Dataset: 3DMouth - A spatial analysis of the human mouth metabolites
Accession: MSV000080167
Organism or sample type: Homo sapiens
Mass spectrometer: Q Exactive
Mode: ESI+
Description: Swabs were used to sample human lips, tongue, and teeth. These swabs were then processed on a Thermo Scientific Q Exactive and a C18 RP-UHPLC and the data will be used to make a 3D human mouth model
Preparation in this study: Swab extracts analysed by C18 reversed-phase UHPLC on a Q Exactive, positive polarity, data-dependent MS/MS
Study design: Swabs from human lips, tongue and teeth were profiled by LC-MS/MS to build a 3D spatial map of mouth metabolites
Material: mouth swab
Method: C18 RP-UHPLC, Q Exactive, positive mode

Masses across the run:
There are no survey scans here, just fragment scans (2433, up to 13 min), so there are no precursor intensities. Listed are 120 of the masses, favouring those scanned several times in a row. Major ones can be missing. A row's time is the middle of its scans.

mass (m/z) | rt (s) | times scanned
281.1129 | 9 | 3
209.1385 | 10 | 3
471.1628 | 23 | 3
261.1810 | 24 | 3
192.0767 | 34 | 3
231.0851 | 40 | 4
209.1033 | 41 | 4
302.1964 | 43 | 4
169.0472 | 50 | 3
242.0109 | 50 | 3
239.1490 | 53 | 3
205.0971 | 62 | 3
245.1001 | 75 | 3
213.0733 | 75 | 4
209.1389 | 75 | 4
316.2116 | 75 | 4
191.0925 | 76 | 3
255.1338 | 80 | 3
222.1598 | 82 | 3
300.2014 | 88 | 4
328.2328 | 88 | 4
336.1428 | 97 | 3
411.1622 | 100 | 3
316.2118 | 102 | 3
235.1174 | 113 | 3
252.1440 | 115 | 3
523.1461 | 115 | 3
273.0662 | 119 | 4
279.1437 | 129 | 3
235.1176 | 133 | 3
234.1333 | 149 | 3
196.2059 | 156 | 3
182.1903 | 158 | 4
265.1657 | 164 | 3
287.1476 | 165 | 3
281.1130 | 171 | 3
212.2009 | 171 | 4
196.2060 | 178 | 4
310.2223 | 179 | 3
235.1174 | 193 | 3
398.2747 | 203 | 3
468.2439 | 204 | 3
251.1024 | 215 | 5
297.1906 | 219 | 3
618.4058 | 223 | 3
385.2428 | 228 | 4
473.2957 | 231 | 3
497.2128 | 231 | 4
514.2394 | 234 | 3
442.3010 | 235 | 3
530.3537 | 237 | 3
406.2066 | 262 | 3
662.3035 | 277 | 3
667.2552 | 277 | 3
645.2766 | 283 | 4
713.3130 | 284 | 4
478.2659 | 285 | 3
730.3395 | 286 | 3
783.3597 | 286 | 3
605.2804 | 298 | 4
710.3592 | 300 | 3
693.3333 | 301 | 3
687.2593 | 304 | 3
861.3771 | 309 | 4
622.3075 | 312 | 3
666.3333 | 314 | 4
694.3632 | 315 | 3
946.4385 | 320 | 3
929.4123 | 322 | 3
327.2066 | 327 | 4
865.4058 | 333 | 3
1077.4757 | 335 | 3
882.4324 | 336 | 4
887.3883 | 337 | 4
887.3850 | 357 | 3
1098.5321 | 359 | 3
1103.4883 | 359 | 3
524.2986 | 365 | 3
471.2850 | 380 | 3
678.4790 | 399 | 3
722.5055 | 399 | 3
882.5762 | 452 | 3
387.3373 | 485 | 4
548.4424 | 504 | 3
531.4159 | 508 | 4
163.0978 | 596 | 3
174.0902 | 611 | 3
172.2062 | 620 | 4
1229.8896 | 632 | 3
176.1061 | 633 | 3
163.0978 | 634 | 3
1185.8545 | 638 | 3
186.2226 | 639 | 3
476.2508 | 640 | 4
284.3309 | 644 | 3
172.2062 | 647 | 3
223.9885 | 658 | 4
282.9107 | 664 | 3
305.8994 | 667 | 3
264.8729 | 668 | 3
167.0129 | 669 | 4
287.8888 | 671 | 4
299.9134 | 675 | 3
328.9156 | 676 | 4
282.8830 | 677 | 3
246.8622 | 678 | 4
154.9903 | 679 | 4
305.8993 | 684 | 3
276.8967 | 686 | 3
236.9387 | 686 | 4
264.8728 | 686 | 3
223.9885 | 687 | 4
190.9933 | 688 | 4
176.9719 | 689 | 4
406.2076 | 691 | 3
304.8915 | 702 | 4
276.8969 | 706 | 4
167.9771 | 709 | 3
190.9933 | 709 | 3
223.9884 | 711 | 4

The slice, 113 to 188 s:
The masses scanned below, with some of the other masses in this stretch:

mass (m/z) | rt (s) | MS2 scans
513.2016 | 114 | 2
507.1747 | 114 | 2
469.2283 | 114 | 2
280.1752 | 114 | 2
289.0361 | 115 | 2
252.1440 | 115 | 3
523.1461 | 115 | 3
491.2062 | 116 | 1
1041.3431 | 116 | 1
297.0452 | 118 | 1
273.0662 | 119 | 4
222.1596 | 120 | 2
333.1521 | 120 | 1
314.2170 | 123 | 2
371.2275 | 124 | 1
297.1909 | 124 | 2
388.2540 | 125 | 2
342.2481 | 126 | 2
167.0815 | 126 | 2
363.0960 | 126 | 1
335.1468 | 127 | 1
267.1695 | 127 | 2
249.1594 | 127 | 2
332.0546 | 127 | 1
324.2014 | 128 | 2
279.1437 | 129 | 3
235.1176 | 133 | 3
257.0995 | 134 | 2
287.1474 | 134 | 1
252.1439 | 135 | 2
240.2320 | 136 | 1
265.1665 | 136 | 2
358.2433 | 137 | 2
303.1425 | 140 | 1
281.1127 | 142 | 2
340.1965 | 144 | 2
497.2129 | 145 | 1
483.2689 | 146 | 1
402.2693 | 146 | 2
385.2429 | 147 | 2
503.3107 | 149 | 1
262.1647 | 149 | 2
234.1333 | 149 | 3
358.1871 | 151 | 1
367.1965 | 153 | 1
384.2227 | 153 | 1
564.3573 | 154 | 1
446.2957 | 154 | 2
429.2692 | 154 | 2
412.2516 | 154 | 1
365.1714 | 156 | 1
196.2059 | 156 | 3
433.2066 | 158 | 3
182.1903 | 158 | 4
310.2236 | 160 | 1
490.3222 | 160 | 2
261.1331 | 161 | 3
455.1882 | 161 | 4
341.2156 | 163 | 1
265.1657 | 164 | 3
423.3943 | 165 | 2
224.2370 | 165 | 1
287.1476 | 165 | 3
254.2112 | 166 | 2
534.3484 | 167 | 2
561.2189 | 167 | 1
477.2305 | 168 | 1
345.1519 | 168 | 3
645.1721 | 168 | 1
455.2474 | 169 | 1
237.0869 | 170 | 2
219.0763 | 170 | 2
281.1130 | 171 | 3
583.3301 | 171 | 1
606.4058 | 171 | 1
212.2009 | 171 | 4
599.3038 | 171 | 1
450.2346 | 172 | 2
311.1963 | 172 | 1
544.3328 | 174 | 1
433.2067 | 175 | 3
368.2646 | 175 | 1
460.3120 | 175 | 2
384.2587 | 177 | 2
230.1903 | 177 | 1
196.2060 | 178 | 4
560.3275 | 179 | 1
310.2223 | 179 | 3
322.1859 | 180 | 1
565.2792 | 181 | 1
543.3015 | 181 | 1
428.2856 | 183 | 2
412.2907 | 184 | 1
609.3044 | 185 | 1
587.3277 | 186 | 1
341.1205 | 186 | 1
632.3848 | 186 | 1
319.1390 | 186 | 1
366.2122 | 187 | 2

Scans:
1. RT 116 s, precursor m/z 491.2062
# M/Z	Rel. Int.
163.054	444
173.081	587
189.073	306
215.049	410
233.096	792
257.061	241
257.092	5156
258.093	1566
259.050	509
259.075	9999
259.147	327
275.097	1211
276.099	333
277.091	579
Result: Tentatively 6-[2-(2-hydroxyethoxy)ethoxy]-6-oxohexanoic acid, O=C(O)CCCCC(=O)OCCOCCO or a related isomer (C10H18O6, [2M+Na]+). This ion alone may not settle the call. Estimated probability 0.50.
Peak formulas, by exact mass: 163.054 C13H7+; 275.097 C8H19O10+

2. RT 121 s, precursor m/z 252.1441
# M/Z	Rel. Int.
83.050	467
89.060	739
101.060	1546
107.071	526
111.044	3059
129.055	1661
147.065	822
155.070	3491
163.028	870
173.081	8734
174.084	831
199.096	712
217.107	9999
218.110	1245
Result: Elutes with scan 1, and together they fit one molecule, C10H18O6, as [2M+Na]+ there and [M+NH4]+ here. Tentatively 6-[2-(2-hydroxyethoxy)ethoxy]-6-oxohexanoic acid, O=C(O)CCCCC(=O)OCCOCCO or a related isomer (C10H18O6, [M+NH4]+). Estimated probability 0.52.
Candidates for C10H18O6 [M+NH4]+, with the chance of each: 6-[2-(2-hydroxyethoxy)ethoxy]-6-oxohexanoic acid, O=C(O)CCCCC(=O)OCCOCCO 41%; bis(2-hydroxyethyl) hexanedioate, O=C(CCCCC(=O)OCCO)OCCO 22%; bis(2-hydroxyethyl) 3-methylpentanedioate, CC(CC(=O)OCCO)CC(=O)OCCO 4%; not listed 33%
Peak formulas, by exact mass: 83.050 C5H7O+; 89.060 C4H9O2+ loss of C6H13NO4; 101.060 C5H9O2+ loss of C5H13NO4; 107.071 C4H11O3+ loss of C6H11NO3; 111.044 C6H7O2+; 129.055 C6H9O3+; 147.065 C6H11O4+ loss of C4H11NO2; 199.096 C10H15O4+ loss of 2 H2O + NH3

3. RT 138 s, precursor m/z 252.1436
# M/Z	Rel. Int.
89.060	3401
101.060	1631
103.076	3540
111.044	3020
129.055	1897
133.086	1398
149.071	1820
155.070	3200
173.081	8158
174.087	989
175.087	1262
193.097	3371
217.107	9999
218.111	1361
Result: The ion is C10H22NO6+. Estimated probability 1.00.
Peak formulas, by exact mass: 89.060 C4H9O2+ loss of C6H13NO4; 101.060 C5H9O2+ loss of C5H13NO4; 103.076 C5H11O2+ loss of C5H11NO4; 111.044 C6H7O2+; 129.055 C6H9O3+; 133.086 C6H13O3+ loss of C4H9NO3

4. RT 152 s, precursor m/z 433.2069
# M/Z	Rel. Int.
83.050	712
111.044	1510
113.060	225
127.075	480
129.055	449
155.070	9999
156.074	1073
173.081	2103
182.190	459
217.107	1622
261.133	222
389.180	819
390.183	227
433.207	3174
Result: [M+H]+ of C20H32O10; best candidate, uncertain: 1,4,7,14,17,20-hexaoxacyclohexacosane-8,13,21,26-tetrone, O=C1CCCCC(=O)OCCOCCOC(=O)CCCCC(=O)OCCOCCO1. Estimated probability 0.67. Likely class: Carboxylic acids and derivatives.
Candidates for C20H32O10 [M+H]+, with the chance of each: 1,4,7,14,17,20-hexaoxacyclohexacosane-8,13,21,26-tetrone, O=C1CCCCC(=O)OCCOCCOC(=O)CCCCC(=O)OCCOCCO1 67%; not listed 33%
Peak formulas, by exact mass: 83.050 C5H7O+; 111.044 C6H7O2+; 127.075 C7H11O2+; 129.055 C6H9O3+; 389.180 C18H29O9+ loss of C2H4O; 433.207 C20H33O10+ precursor

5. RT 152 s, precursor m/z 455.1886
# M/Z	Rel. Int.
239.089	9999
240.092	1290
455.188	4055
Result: Ion formula probably C20H32NaO10+. This ion alone may not settle the call. Estimated probability 0.83.

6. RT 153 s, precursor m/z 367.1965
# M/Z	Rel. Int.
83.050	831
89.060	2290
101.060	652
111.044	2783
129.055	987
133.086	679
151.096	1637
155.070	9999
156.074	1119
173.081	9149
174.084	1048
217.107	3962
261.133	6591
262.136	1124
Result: C16H31O9+; most likely C16H30O9 as [M+H]+. No structure assigned. Estimated probability 1.00.
Candidates for C16H30O9 [M+H]+, with the chance of each: O=C(O)CCCCC(=O)OCCOCCOCCOCCOCCO 16%; O=C(CCCCC(=O)OCCOCCOCCO)OCCOCCO (in silico) 6%; not listed 78%
Peak formulas, by exact mass: 83.050 C5H7O+; 89.060 C4H9O2+; 101.060 C5H9O2+; 111.044 C6H7O2+; 129.055 C6H9O3+; 133.086 C6H13O3+; 151.096 C6H15O4+; 261.133 C12H21O6+ loss of C4H10O3

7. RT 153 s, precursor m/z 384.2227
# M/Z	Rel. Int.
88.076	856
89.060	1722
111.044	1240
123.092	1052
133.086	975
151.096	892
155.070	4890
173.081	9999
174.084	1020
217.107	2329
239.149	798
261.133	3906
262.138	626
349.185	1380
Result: Appears at about the same time as scan 6, and the two masses fit one molecule, C16H30O9, as [M+H]+ there and [M+NH4]+ here. [M+NH4]+ of C16H30O9; best candidate, uncertain: O=C(O)CCCCC(=O)OCCOCCOCCOCCOCCO. Estimated probability 0.50.
Candidates for C16H30O9 [M+NH4]+, with the chance of each: O=C(O)CCCCC(=O)OCCOCCOCCOCCOCCO 50%; not listed 50%
Peak formulas, by exact mass: 89.060 C4H9O2+; 111.044 C6H7O2+; 133.086 C6H13O3+; 151.096 C6H15O4+; 239.149 C10H23O6+ loss of C6H11NO3; 349.185 C16H29O8+ loss of H2O + NH3

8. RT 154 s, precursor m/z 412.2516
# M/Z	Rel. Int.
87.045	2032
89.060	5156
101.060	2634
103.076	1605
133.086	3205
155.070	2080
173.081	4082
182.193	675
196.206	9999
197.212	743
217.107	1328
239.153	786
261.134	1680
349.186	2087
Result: Ion formula probably C18H38NO9+. Estimated probability 0.78.
Peak formulas, by exact mass: 87.045 C4H7O2+; 89.060 C4H9O2+; 101.060 C5H9O2+; 103.076 C5H11O2+; 133.086 C6H13O3+; 182.193 C12H24N+; 196.206 C13H26N+; 349.186 C16H29O8+

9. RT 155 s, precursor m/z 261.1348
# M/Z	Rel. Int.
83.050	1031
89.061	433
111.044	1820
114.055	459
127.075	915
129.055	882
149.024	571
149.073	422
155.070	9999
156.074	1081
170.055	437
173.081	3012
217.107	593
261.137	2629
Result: Likely magnesium adduct ion: MgC12H19N3O2+. Estimated probability 0.65.

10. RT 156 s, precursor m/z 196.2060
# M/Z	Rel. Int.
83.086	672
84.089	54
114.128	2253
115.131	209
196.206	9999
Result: [M+H]+ of C13H25N, probably N,N-Dicyclohexylmethylamine, CN(C1CCCCC1)C1CCCCC1. Estimated probability 0.88. Likely class: Organonitrogen compounds.
Candidates for C13H25N [M+H]+, with the chance of each: N,N-Dicyclohexylmethylamine, CN(C1CCCCC1)C1CCCCC1 88%; N-hept-6-enylcyclohexanamine, C=CCCCCCNC1CCCCC1 5%; not listed 7%
Peak formulas, by exact mass: 83.086 C6H11+ (*C1CCCCC1); 114.128 C7H16N+ (*N(C)C1CCCCC1); 196.206 C13H26N+ precursor

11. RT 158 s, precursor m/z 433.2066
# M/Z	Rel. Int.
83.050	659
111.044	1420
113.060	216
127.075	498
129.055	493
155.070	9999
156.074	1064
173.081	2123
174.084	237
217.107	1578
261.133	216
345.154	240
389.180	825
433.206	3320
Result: C18H34NaO10+; most likely C18H34O10 as [M+Na]+. No structure assigned. This ion alone may not settle the call. Estimated probability 0.89.
Peak formulas, by exact mass: 83.050 C5H7O+; 111.044 C6H7O2+; 127.075 C7H11O2+; 129.055 C6H9O3+; 433.206 C18H34NaO10+ precursor

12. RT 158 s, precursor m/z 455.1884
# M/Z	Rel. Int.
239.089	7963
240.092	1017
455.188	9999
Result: Ion formula probably C20H32NaO10+. This ion alone may not settle the call. Estimated probability 0.73.

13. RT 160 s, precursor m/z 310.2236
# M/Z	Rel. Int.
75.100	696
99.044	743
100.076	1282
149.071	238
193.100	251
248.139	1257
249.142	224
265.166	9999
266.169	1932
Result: Mass differences fit C2H7N to 265.166. Candidate ion formulas, none certain: C14H32NO6+, score 0.25. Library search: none.

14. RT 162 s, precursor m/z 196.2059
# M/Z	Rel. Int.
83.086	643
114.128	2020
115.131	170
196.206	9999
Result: [M+H]+ of C13H25N, probably N,N-Dicyclohexylmethylamine, CN(C1CCCCC1)C1CCCCC1. Estimated probability 0.88. Likely class: Organonitrogen compounds.
Candidates for C13H25N [M+H]+, with the chance of each: N,N-Dicyclohexylmethylamine, CN(C1CCCCC1)C1CCCCC1 88%; N-hept-6-enylcyclohexanamine, C=CCCCCCNC1CCCCC1 5%; not listed 7%
Peak formulas, by exact mass: 83.086 C6H11+ (*C1CCCCC1); 114.128 C7H16N+ (*N(C)C1CCCCC1); 196.206 C13H26N+ precursor

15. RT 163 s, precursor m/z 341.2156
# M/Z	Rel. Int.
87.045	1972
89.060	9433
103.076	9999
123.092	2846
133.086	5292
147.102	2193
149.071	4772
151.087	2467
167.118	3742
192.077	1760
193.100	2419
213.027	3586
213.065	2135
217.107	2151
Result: C15H33O8+; most likely C15H32O8 as [M+H]+. No structure assigned. Estimated probability 0.96. Likely class: Organooxygen compounds.
Candidates for C15H32O8 [M+H]+, with the chance of each: COCCOCCOCCOCCOCCOCCOCCO 27%; not listed 73%
Peak formulas, by exact mass: 87.045 C4H7O2+; 89.060 C4H9O2+; 103.076 C5H11O2+; 133.086 C6H13O3+; 147.102 C7H15O3+ loss of C8H18O5

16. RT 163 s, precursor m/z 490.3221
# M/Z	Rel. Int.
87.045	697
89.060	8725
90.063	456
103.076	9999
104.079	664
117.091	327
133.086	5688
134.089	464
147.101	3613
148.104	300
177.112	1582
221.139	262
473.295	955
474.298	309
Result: [M+NH4]+ of C21H44O11, probably COCCOCCOCCOCCOCCOCCOCCOCCOCCOCCO. Estimated probability 0.75.
Candidates for C21H44O11 [M+NH4]+, with the chance of each: COCCOCCOCCOCCOCCOCCOCCOCCOCCOCCO 75%; not listed 25%
Peak formulas, by exact mass: 87.045 C4H7O2+; 89.060 C4H9O2+; 103.076 C5H11O2+ (*CCOCCOC); 133.086 C6H13O3+; 147.101 C7H15O3+ (*CCOCCOCCOC); 177.112 C8H17O4+; 473.295 C21H45O11+ loss of NH3

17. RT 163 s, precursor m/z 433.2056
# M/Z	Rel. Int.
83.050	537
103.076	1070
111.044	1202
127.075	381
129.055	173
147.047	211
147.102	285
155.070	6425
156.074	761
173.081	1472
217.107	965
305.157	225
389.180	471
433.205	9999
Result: C18H34NaO10+; most likely C18H34O10 as [M+Na]+. No structure assigned. This ion alone may not settle the call. Estimated probability 0.91.
Peak formulas, by exact mass: 83.050 C5H7O+; 103.076 C5H11O2+; 111.044 C6H7O2+; 127.075 C7H11O2+; 147.102 C7H15O3+; 433.205 C18H34NaO10+ precursor

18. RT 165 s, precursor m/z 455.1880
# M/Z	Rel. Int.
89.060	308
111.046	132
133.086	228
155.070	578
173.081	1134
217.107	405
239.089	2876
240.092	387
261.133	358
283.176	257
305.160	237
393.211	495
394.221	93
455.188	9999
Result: Ion formula probably C20H32NaO10+. Estimated probability 0.66.
Peak formulas, by exact mass: 89.060 C4H9O2+; 111.046 C6H7O2+; 133.086 C6H13O3+; 283.176 C12H27O7+ loss of C8H5NaO3; 455.188 C20H32NaO10+ precursor

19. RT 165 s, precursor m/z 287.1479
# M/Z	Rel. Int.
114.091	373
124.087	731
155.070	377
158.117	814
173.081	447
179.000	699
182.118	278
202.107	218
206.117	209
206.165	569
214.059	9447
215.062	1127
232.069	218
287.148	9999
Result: Ion formula probably C13H20N4NaO2+. This ion alone may not settle the call. Estimated probability 0.72.
Peak formulas, by exact mass: 124.087 C6H10N3+ loss of C7H10NNaO2; 158.117 C8H16NO2+ loss of C5H4N3Na; 206.165 C12H20N3+ loss of CNNaO2; 214.059 C9H9N3NaO2+ loss of C4H11N; 287.148 C13H20N4NaO2+ precursor

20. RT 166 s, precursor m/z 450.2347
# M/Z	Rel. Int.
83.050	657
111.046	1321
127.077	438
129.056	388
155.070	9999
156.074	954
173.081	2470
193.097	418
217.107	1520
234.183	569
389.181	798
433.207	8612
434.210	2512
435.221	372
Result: [M+NH4]+ of C20H32O10, probably 1,4,7,14,17,20-hexaoxacyclohexacosane-8,13,21,26-tetrone, O=C1CCCCC(=O)OCCOCCOC(=O)CCCCC(=O)OCCOCCO1. Estimated probability 0.73.
Candidates for C20H32O10 [M+NH4]+, with the chance of each: 1,4,7,14,17,20-hexaoxacyclohexacosane-8,13,21,26-tetrone, O=C1CCCCC(=O)OCCOCCOC(=O)CCCCC(=O)OCCOCCO1 73%; not listed 27%
Peak formulas, by exact mass: 83.050 C5H7O+; 111.046 C6H7O2+; 127.077 C7H11O2+; 389.181 C18H29O9+ loss of C2H7NO; 433.207 C20H33O10+ loss of NH3

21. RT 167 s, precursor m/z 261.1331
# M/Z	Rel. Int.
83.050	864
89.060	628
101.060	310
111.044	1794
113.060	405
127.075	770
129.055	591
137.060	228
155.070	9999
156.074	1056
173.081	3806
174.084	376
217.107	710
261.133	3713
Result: Ion formula probably C12H21O6+. Possibly formed in the source. Estimated probability 0.78.
Peak formulas, by exact mass: 83.050 C5H7O+ loss of C7H14O5; 89.060 C4H9O2+ loss of C8H12O4; 111.044 C6H7O2+ loss of C6H14O4; 113.060 C6H9O2+ loss of C6H12O4; 127.075 C7H11O2+ loss of C5H10O4; 129.055 C6H9O3+ loss of C6H12O3; 261.133 C12H21O6+ precursor

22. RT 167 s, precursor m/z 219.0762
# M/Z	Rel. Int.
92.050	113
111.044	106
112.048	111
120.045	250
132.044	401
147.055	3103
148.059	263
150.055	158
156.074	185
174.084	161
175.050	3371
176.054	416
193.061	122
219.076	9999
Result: C11H11N2O3+; most likely C11H10N2O3 as [M+H]+. No structure assigned. Estimated probability 0.73.
Peak formulas, by exact mass: 120.045 C7H6NO+ loss of C4H5NO2; 132.044 C8H6NO+ loss of C3H5NO2; 147.055 C8H7N2O+ loss of C3H4O2; 150.055 C8H8NO2+ loss of C3H3NO; 175.050 C9H7N2O2+ loss of C2H4O; 219.076 C11H11N2O3+ precursor

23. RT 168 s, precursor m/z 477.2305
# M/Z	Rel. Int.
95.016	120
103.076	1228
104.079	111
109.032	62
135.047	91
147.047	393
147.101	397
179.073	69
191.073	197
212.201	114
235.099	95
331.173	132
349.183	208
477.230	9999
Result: Tentatively O=C(O)CCCCC(=O)OCCOCCOCCOCCOCCOCCOCCO or a related isomer (C20H38O11, [M+Na]+). This ion alone may not settle the call. Estimated probability 0.51.
Peak formulas, by exact mass: 103.076 C5H11O2+; 147.101 C7H15O3+; 235.099 C13H15O4+; 331.173 C14H28NaO7+ loss of C6H10O4; 477.230 C20H38NaO11+ precursor

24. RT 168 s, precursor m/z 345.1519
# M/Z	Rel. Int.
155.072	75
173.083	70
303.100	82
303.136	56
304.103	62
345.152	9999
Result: Ion formula probably C16H25O8+. Possibly formed in the source.

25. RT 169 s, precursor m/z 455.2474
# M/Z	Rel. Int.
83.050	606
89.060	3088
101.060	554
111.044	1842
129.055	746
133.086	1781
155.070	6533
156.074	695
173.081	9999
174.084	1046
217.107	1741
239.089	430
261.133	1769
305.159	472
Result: Comes out with scan 23, and the two masses fit one molecule, C20H38O11, as [M+Na]+ there and [M+H]+ here. The ion is then C20H39O11+.
Candidates for C20H38O11 [M+H]+, with the chance of each: O=C(O)CCCCC(=O)OCCOCCOCCOCCOCCOCCOCCO 43%; not listed 57%
Peak formulas, by exact mass: 83.050 C5H7O+; 89.060 C4H9O2+; 101.060 C5H9O2+; 111.044 C6H7O2+; 129.055 C6H9O3+; 133.086 C6H13O3+; 261.133 C12H21O6+ loss of C8H18O5; 305.159 C14H25O7+ loss of C6H14O4

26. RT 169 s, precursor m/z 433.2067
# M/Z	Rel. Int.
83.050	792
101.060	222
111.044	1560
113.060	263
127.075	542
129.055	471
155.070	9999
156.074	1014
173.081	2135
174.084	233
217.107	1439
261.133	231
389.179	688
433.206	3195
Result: [M+H]+ of C20H32O10; best candidate, uncertain: 1,4,7,14,17,20-hexaoxacyclohexacosane-8,13,21,26-tetrone, O=C1CCCCC(=O)OCCOCCOC(=O)CCCCC(=O)OCCOCCO1. Estimated probability 0.67. Likely class: Carboxylic acids and derivatives.
Candidates for C20H32O10 [M+H]+, with the chance of each: 1,4,7,14,17,20-hexaoxacyclohexacosane-8,13,21,26-tetrone, O=C1CCCCC(=O)OCCOCCOC(=O)CCCCC(=O)OCCOCCO1 67%; not listed 33%
Peak formulas, by exact mass: 83.050 C5H7O+; 111.044 C6H7O2+; 127.075 C7H11O2+; 129.055 C6H9O3+; 389.179 C18H29O9+ loss of C2H4O; 433.206 C20H33O10+ precursor

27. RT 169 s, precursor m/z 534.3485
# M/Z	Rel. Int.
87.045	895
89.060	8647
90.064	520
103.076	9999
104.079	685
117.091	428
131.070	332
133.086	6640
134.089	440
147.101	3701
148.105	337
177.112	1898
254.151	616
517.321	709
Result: [M+NH4]+ of C23H48O12, probably COCCOCCOCCOCCOCCOCCOCCOCCOCCOCCOCCO. Estimated probability 0.77.
Candidates for C23H48O12 [M+NH4]+, with the chance of each: COCCOCCOCCOCCOCCOCCOCCOCCOCCOCCOCCO 77%; not listed 23%
Peak formulas, by exact mass: 87.045 C4H7O2+; 89.060 C4H9O2+; 103.076 C5H11O2+ (*CCOCCOC); 117.091 C6H13O2+; 133.086 C6H13O3+; 147.101 C7H15O3+ (*CCOCCOCCOC); 177.112 C8H17O4+; 517.321 C23H49O12+ loss of NH3

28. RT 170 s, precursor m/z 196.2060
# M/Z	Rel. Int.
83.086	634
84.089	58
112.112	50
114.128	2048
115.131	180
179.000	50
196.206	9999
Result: [M+H]+ of C13H25N, probably N,N-Dicyclohexylmethylamine, CN(C1CCCCC1)C1CCCCC1. Estimated probability 0.88.
Candidates for C13H25N [M+H]+, with the chance of each: N,N-Dicyclohexylmethylamine, CN(C1CCCCC1)C1CCCCC1 88%; N-hept-6-enylcyclohexanamine, C=CCCCCCNC1CCCCC1 5%; not listed 7%
Peak formulas, by exact mass: 83.086 C6H11+ (*C1CCCCC1); 114.128 C7H16N+ (*N(C)C1CCCCC1); 196.206 C13H26N+ precursor

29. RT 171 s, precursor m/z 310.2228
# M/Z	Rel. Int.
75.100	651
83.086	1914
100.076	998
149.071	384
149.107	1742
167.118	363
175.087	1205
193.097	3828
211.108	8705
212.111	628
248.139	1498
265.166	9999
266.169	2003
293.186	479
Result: The ion is C14H32NO6+. Estimated probability 0.97. Likely class: Organooxygen compounds. A better scan would help confirm this.
Peak formulas, by exact mass: 83.086 C6H11+; 265.166 C12H25O6+ loss of C2H7N

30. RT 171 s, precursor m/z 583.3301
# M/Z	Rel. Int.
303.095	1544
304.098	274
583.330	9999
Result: [M+Na]+ of C25H52O13; best candidate, uncertain: COCCOCCOCCOCCOCCOCCOCCOCCOCCOCCOCCOCCO. Estimated probability 0.65. Likely class: Organooxygen compounds. This ion alone may not settle the call.
Peak formulas, by exact mass: 303.095 C9H19O11+; 583.330 C25H52NaO13+ precursor

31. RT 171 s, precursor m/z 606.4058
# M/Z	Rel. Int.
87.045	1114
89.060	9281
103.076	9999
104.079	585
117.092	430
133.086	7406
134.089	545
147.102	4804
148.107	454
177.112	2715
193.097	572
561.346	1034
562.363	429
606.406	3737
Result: C27H60NO13+; most likely C27H56O13 as [M+NH4]+. No structure assigned. Estimated probability 0.73. Likely class: Organooxygen compounds.
Candidates for C27H56O13 [M+NH4]+, with the chance of each: CCOCCOCCOCCOCCOCCOCCOCCOCCOCCOCCOCCOCCOC 40%; CCCOCCOCCOCCOCCOCCOCCOCCOCCOCCOCCOCCOCCO 6%; not listed 54%
Peak formulas, by exact mass: 87.045 C4H7O2+; 89.060 C4H9O2+; 103.076 C5H11O2+; 117.092 C6H13O2+; 133.086 C6H13O3+; 147.102 C7H15O3+; 177.112 C8H17O4+; 561.346 C25H53O13+ loss of C2H7N; 606.406 C27H60NO13+ precursor

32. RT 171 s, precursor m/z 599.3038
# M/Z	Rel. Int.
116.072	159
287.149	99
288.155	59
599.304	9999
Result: Elutes with scan 30, and the two masses fit one molecule, C25H52O13, as [M+Na]+ there and [M+K]+ here. That would make the ion C25H52KO13+.

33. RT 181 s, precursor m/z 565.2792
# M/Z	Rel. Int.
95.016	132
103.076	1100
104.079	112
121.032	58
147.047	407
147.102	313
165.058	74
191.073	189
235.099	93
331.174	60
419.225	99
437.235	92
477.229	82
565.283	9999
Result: C24H46NaO13+; most likely C24H46O13 as [M+Na]+. No structure assigned. This ion alone may not settle the call. Estimated probability 0.92.
Peak formulas, by exact mass: 103.076 C5H11O2+; 147.102 C7H15O3+; 235.099 C13H15O4+; 419.225 C18H36NaO9+ loss of C6H10O4; 477.229 C20H38NaO11+ loss of C4H8O2; 565.283 C24H46NaO13+ precursor

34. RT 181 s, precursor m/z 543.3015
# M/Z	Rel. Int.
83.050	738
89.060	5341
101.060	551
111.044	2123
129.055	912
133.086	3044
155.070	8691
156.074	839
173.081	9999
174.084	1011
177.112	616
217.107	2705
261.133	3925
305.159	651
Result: Comes out with scan 33, and together they fit one molecule, C24H46O13, as [M+Na]+ there and [M+H]+ here. [M+H]+ of C24H46O13; best candidate, uncertain: O=C(O)CCCCC(=O)OCCOCCOCCOCCOCCOCCOCCOCCOCCO. Estimated probability 0.52. Likely class: Hydroxy acids and derivatives.
Candidates for C24H46O13 [M+H]+, with the chance of each: O=C(O)CCCCC(=O)OCCOCCOCCOCCOCCOCCOCCOCCOCCO 52%; not listed 48%
Peak formulas, by exact mass: 83.050 C5H7O+; 89.060 C4H9O2+; 101.060 C5H9O2+; 111.044 C6H7O2+; 129.055 C6H9O3+; 133.086 C6H13O3+; 177.112 C8H17O4+; 261.133 C12H21O6+; 305.159 C14H25O7+

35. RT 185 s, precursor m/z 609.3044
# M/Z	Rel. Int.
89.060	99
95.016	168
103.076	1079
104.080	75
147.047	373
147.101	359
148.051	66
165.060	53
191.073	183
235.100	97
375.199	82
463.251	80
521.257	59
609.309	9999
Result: C26H50NaO14+; most likely C26H50O14 as [M+Na]+. No structure assigned. This ion alone may not settle the call. Estimated probability 0.91.
Peak formulas, by exact mass: 89.060 C4H9O2+; 103.076 C5H11O2+; 147.101 C7H15O3+; 235.100 C13H15O4+; 463.251 C20H40NaO10+ loss of C6H10O4; 609.309 C26H50NaO14+ precursor

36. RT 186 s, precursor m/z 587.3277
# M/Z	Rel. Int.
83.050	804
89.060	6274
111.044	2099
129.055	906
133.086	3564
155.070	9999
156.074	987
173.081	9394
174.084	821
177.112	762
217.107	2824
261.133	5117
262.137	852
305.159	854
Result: The ion is C26H51O14+. Estimated probability 0.99.
Peak formulas, by exact mass: 83.050 C5H7O+; 89.060 C4H9O2+; 111.044 C6H7O2+; 129.055 C6H9O3+; 133.086 C6H13O3+; 177.112 C8H17O4+; 261.133 C12H21O6+; 305.159 C14H25O7+

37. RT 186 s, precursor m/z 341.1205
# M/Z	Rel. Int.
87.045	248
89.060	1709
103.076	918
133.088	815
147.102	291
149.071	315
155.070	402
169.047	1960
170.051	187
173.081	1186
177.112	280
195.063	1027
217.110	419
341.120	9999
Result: Tentatively 6-[2-(5-carboxypentanoyloxy)ethoxy]-6-oxohexanoic acid, O=C(O)CCCCC(=O)OCCOC(=O)CCCCC(=O)O or a related isomer (C14H22O8, [M+Na]+). Estimated probability 0.51.
Candidates for C14H22O8 [M+Na]+, with the chance of each: 6-[2-(5-carboxypentanoyloxy)ethoxy]-6-oxohexanoic acid, O=C(O)CCCCC(=O)OCCOC(=O)CCCCC(=O)O 35%; not listed 65%
Peak formulas, by exact mass: 87.045 C4H7O2+; 89.060 C4H9O2+; 103.076 C5H11O2+; 133.088 C6H13O3+; 147.102 C7H15O3+ loss of C7H7NaO5; 169.047 C6H10NaO4+ loss of C8H12O4; 177.112 C8H17O4+ loss of C6H5NaO4; 195.063 C8H12NaO4+ loss of C6H10O4; 341.120 C14H22NaO8+ precursor

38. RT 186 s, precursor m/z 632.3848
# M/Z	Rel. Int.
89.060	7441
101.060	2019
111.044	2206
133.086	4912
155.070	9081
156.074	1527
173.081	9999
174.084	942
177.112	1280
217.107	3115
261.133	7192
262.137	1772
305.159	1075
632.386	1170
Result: C28H58NO14+; most likely C28H54O14 as [M+NH4]+. No structure assigned. Estimated probability 0.97.
Candidates for C28H54O14 [M+NH4]+, with the chance of each: CCOCCOCCOCCOCCOCCOCCOCCOCCOCCOCCOC(=O)CCCCC(=O)O 40%; not listed 60%
Peak formulas, by exact mass: 89.060 C4H9O2+; 101.060 C5H9O2+; 111.044 C6H7O2+; 133.086 C6H13O3+; 177.112 C8H17O4+; 261.133 C12H21O6+; 305.159 C14H25O7+; 632.386 C28H58NO14+ precursor

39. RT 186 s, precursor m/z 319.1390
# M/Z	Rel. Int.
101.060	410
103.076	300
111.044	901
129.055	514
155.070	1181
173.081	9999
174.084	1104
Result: Elutes with scan 37, and together they fit one molecule, C14H22O8, as [M+Na]+ there and [M+H]+ here. That would make the ion C14H23O8+.
Peak formulas, by exact mass: 101.060 C5H9O2+; 111.044 C6H7O2+; 129.055 C6H9O3+ loss of C8H14O5

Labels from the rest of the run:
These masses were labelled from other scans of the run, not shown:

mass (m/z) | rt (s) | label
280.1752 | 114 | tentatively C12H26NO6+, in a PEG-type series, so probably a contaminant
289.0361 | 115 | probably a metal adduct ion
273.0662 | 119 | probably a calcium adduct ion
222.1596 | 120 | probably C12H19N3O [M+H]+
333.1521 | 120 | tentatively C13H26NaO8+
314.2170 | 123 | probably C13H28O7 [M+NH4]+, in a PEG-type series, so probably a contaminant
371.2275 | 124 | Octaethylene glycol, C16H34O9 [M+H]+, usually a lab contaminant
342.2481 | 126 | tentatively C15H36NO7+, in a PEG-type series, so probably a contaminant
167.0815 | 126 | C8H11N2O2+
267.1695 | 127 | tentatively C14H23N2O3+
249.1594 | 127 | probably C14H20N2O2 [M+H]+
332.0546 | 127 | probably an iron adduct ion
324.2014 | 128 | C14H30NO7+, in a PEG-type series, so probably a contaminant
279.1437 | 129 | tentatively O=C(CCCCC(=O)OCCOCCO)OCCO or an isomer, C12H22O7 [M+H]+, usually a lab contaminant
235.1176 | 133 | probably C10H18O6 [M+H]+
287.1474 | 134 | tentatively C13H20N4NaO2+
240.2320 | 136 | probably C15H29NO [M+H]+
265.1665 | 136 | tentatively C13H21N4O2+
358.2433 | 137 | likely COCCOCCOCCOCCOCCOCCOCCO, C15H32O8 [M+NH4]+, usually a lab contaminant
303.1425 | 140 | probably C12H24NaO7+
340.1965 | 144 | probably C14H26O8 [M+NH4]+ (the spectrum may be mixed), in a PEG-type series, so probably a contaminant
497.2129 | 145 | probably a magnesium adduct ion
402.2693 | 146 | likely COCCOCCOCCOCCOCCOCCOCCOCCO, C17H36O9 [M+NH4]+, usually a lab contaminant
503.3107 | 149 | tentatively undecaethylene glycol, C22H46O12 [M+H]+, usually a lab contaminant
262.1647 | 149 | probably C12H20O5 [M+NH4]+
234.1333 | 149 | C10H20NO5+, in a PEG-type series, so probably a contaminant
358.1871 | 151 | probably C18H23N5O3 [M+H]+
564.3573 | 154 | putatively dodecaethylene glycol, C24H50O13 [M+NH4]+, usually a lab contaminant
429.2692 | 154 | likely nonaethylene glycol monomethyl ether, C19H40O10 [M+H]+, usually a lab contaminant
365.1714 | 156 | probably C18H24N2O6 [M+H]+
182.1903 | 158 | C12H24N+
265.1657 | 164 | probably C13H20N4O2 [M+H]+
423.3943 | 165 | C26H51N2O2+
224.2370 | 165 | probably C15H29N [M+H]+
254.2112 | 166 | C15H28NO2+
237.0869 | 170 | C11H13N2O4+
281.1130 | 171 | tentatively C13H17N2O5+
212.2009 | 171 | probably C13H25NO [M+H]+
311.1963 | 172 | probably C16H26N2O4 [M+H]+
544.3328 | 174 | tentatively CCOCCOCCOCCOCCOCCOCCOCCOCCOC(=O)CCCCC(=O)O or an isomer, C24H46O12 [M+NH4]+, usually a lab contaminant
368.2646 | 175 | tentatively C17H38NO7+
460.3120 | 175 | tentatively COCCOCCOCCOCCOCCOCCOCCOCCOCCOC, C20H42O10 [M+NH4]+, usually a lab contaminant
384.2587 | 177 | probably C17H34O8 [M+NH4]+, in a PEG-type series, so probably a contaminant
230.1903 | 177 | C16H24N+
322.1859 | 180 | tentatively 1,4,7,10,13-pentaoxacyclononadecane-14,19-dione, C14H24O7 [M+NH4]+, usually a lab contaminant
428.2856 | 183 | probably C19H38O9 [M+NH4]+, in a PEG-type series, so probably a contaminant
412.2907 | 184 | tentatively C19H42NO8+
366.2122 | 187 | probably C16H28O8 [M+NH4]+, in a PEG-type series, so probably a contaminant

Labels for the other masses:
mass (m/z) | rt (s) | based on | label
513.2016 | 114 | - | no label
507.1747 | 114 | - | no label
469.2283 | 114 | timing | probably [2M+H]+ of the molecule that gives 252.1440 (C10H18O6), usually a lab contaminant
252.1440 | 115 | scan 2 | tentatively 6-[2-(2-hydroxyethoxy)ethoxy]-6-oxohexanoic acid or an isomer, C10H18O6 [M+NH4]+, usually a lab contaminant
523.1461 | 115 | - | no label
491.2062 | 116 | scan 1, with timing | probably [2M+Na]+ of the molecule that gives 252.1440 (C10H18O6), usually a lab contaminant
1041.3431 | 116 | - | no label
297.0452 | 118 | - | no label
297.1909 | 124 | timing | probably [M+H]+ of the molecule that gives 314.2170 (C13H28O7), in a PEG-type series, so probably a contaminant
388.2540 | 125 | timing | probably [M+NH4]+ of the molecule that gives 371.2275 (Octaethylene glycol), usually a lab contaminant
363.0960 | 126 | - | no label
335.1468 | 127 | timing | probably [M+K]+ of the molecule that gives 314.2170 (C13H28O7), in a PEG-type series, so probably a contaminant
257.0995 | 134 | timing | probably [M+Na]+ of the molecule that gives 235.1176 (C10H18O6)
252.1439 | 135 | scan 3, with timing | probably [M+NH4]+ of the molecule that gives 235.1176 (C10H18O6)
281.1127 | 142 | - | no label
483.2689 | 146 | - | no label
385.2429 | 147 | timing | probably [M+H]+ of the molecule that gives 402.2693 (likely COCCOCCOCCOCCOCCOCCOCCOCCO), usually a lab contaminant
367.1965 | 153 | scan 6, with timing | probably [M+H]+ of the molecule that gives 384.2227 (tentatively O=C(O)CCCCC(=O)OCCOCCOCCOCCOCCO), usually a lab contaminant
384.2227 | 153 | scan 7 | tentatively O=C(O)CCCCC(=O)OCCOCCOCCOCCOCCO, C16H30O9 [M+NH4]+, usually a lab contaminant
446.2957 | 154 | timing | probably [M+NH4]+ of the molecule that gives 429.2692 (likely nonaethylene glycol monomethyl ether), usually a lab contaminant
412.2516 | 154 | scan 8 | tentatively C18H38NO9+, in a PEG-type series, so probably a contaminant
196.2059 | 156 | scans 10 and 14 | likely N,N-Dicyclohexylmethylamine, C13H25N [M+H]+, usually a lab contaminant
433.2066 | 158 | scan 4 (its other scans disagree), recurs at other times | tentatively 1,4,7,14,17,20-hexaoxacyclohexacosane-8,13,21,26-tetrone, C20H32O10 [M+H]+, usually a lab contaminant (perhaps background, or a peak's tail)
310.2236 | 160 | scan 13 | no label
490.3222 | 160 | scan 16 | likely COCCOCCOCCOCCOCCOCCOCCOCCOCCOCCO, C21H44O11 [M+NH4]+, usually a lab contaminant
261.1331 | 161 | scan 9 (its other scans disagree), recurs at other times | probably a magnesium adduct ion (perhaps background, or a peak's tail)
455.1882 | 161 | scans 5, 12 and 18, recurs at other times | tentatively C20H32NaO10+ (perhaps background, or a peak's tail)
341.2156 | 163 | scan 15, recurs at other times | probably C15H32O8 [M+H]+ (perhaps background, or a peak's tail)
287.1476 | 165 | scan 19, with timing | probably [M+Na]+ of the molecule that gives 265.1657 (C13H20N4O2)
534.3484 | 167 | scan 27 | likely COCCOCCOCCOCCOCCOCCOCCOCCOCCOCCOCCO, C23H48O12 [M+NH4]+, usually a lab contaminant
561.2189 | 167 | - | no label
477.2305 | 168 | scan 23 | tentatively O=C(O)CCCCC(=O)OCCOCCOCCOCCOCCOCCOCCO or an isomer, C20H38O11 [M+Na]+, usually a lab contaminant
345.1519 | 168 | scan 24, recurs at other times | tentatively C16H25O8+ (perhaps background, or a peak's tail)
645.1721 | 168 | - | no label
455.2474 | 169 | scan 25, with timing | probably [M+H]+ of the molecule that gives 477.2305 (tentatively O=C(O)CCCCC(=O)OCCOCCOCCOCCOCCOCCOCCO or an isomer), usually a lab contaminant
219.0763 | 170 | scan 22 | probably C11H10N2O3 [M+H]+
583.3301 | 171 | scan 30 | tentatively COCCOCCOCCOCCOCCOCCOCCOCCOCCOCCOCCOCCO, C25H52O13 [M+Na]+, usually a lab contaminant
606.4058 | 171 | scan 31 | probably C27H56O13 [M+NH4]+, in a PEG-type series, so probably a contaminant
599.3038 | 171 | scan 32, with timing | probably [M+K]+ of the molecule that gives 583.3301 (tentatively COCCOCCOCCOCCOCCOCCOCCOCCOCCOCCOCCOCCO), usually a lab contaminant
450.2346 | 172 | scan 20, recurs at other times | likely 1,4,7,14,17,20-hexaoxacyclohexacosane-8,13,21,26-tetrone, C20H32O10 [M+NH4]+, usually a lab contaminant (perhaps background, or a peak's tail)
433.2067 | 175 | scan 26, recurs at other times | tentatively 1,4,7,14,17,20-hexaoxacyclohexacosane-8,13,21,26-tetrone, C20H32O10 [M+H]+, usually a lab contaminant (perhaps background, or a peak's tail)
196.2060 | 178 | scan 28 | likely N,N-Dicyclohexylmethylamine, C13H25N [M+H]+, usually a lab contaminant
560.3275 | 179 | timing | probably [M+NH4]+ of the molecule that gives 543.3015 (tentatively O=C(O)CCCCC(=O)OCCOCCOCCOCCOCCOCCOCCOCCOCCO), usually a lab contaminant
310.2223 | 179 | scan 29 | probably C14H32NO6+, in a PEG-type series, so probably a contaminant
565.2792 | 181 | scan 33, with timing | probably [M+Na]+ of the molecule that gives 543.3015 (tentatively O=C(O)CCCCC(=O)OCCOCCOCCOCCOCCOCCOCCOCCOCCO), usually a lab contaminant
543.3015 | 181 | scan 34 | tentatively O=C(O)CCCCC(=O)OCCOCCOCCOCCOCCOCCOCCOCCOCCO, C24H46O13 [M+H]+, usually a lab contaminant
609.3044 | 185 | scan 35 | probably C26H50O14 [M+Na]+
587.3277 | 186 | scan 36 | C26H51O14+, in a PEG-type series, so probably a contaminant
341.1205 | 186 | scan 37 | tentatively 6-[2-(5-carboxypentanoyloxy)ethoxy]-6-oxohexanoic acid or an isomer, C14H22O8 [M+Na]+, usually a lab contaminant
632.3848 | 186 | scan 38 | probably C28H54O14 [M+NH4]+, in a PEG-type series, so probably a contaminant
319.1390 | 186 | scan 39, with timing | probably [M+H]+ of the molecule that gives 341.1205 (C14H22O8), usually a lab contaminant

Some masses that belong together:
- At 115 s, 3 masses probably come from one molecule, tentatively 6-[2-(2-hydroxyethoxy)ethoxy]-6-oxohexanoic acid or an isomer (C10H18O6), usually a lab contaminant: 252.1440 [M+NH4]+, 469.2283 [2M+H]+ and 491.2062 [2M+Na]+.
- At 123 s, 3 masses probably come from one molecule, C13H28O7, in a PEG-type series, so probably a contaminant: 314.2170 [M+NH4]+, 297.1909 [M+H]+ and 335.1468 [M+K]+.
- At 124 s, 2 masses probably come from one molecule, Octaethylene glycol (C16H34O9), usually a lab contaminant: 371.2275 [M+H]+ and 388.2540 [M+NH4]+.
- At 133 s, 3 masses probably come from one molecule, C10H18O6: 235.1176 [M+H]+, 257.0995 [M+Na]+ and 252.1439 [M+NH4]+.
- At 146 s, 2 masses probably come from one molecule, likely COCCOCCOCCOCCOCCOCCOCCOCCO (C17H36O9), usually a lab contaminant: 402.2693 [M+NH4]+ and 385.2429 [M+H]+.
- At 153 s, 2 masses probably come from one molecule, tentatively O=C(O)CCCCC(=O)OCCOCCOCCOCCOCCO (C16H30O9), usually a lab contaminant: 384.2227 [M+NH4]+ and 367.1965 [M+H]+.
- At 154 s, 2 masses probably come from one molecule, likely nonaethylene glycol monomethyl ether (C19H40O10), usually a lab contaminant: 429.2692 [M+H]+ and 446.2957 [M+NH4]+.
- At 164 s, 2 masses probably come from one molecule, C13H20N4O2: 265.1657 [M+H]+ and 287.1476 [M+Na]+.
- At 168 s, 2 masses probably come from one molecule, tentatively O=C(O)CCCCC(=O)OCCOCCOCCOCCOCCOCCOCCO or an isomer (C20H38O11), usually a lab contaminant: 477.2305 [M+Na]+ and 455.2474 [M+H]+.
- At 171 s, 2 masses probably come from one molecule, tentatively COCCOCCOCCOCCOCCOCCOCCOCCOCCOCCOCCOCCO (C25H52O13), usually a lab contaminant: 583.3301 [M+Na]+ and 599.3038 [M+K]+.
- At 181 s, 3 masses probably come from one molecule, tentatively O=C(O)CCCCC(=O)OCCOCCOCCOCCOCCOCCOCCOCCOCCO (C24H46O13), usually a lab contaminant: 543.3015 [M+H]+, 565.2792 [M+Na]+ and 560.3275 [M+NH4]+.
- At 186 s, 2 masses probably come from one molecule, tentatively 6-[2-(5-carboxypentanoyloxy)ethoxy]-6-oxohexanoic acid or an isomer (C14H22O8), usually a lab contaminant: 341.1205 [M+Na]+ and 319.1390 [M+H]+.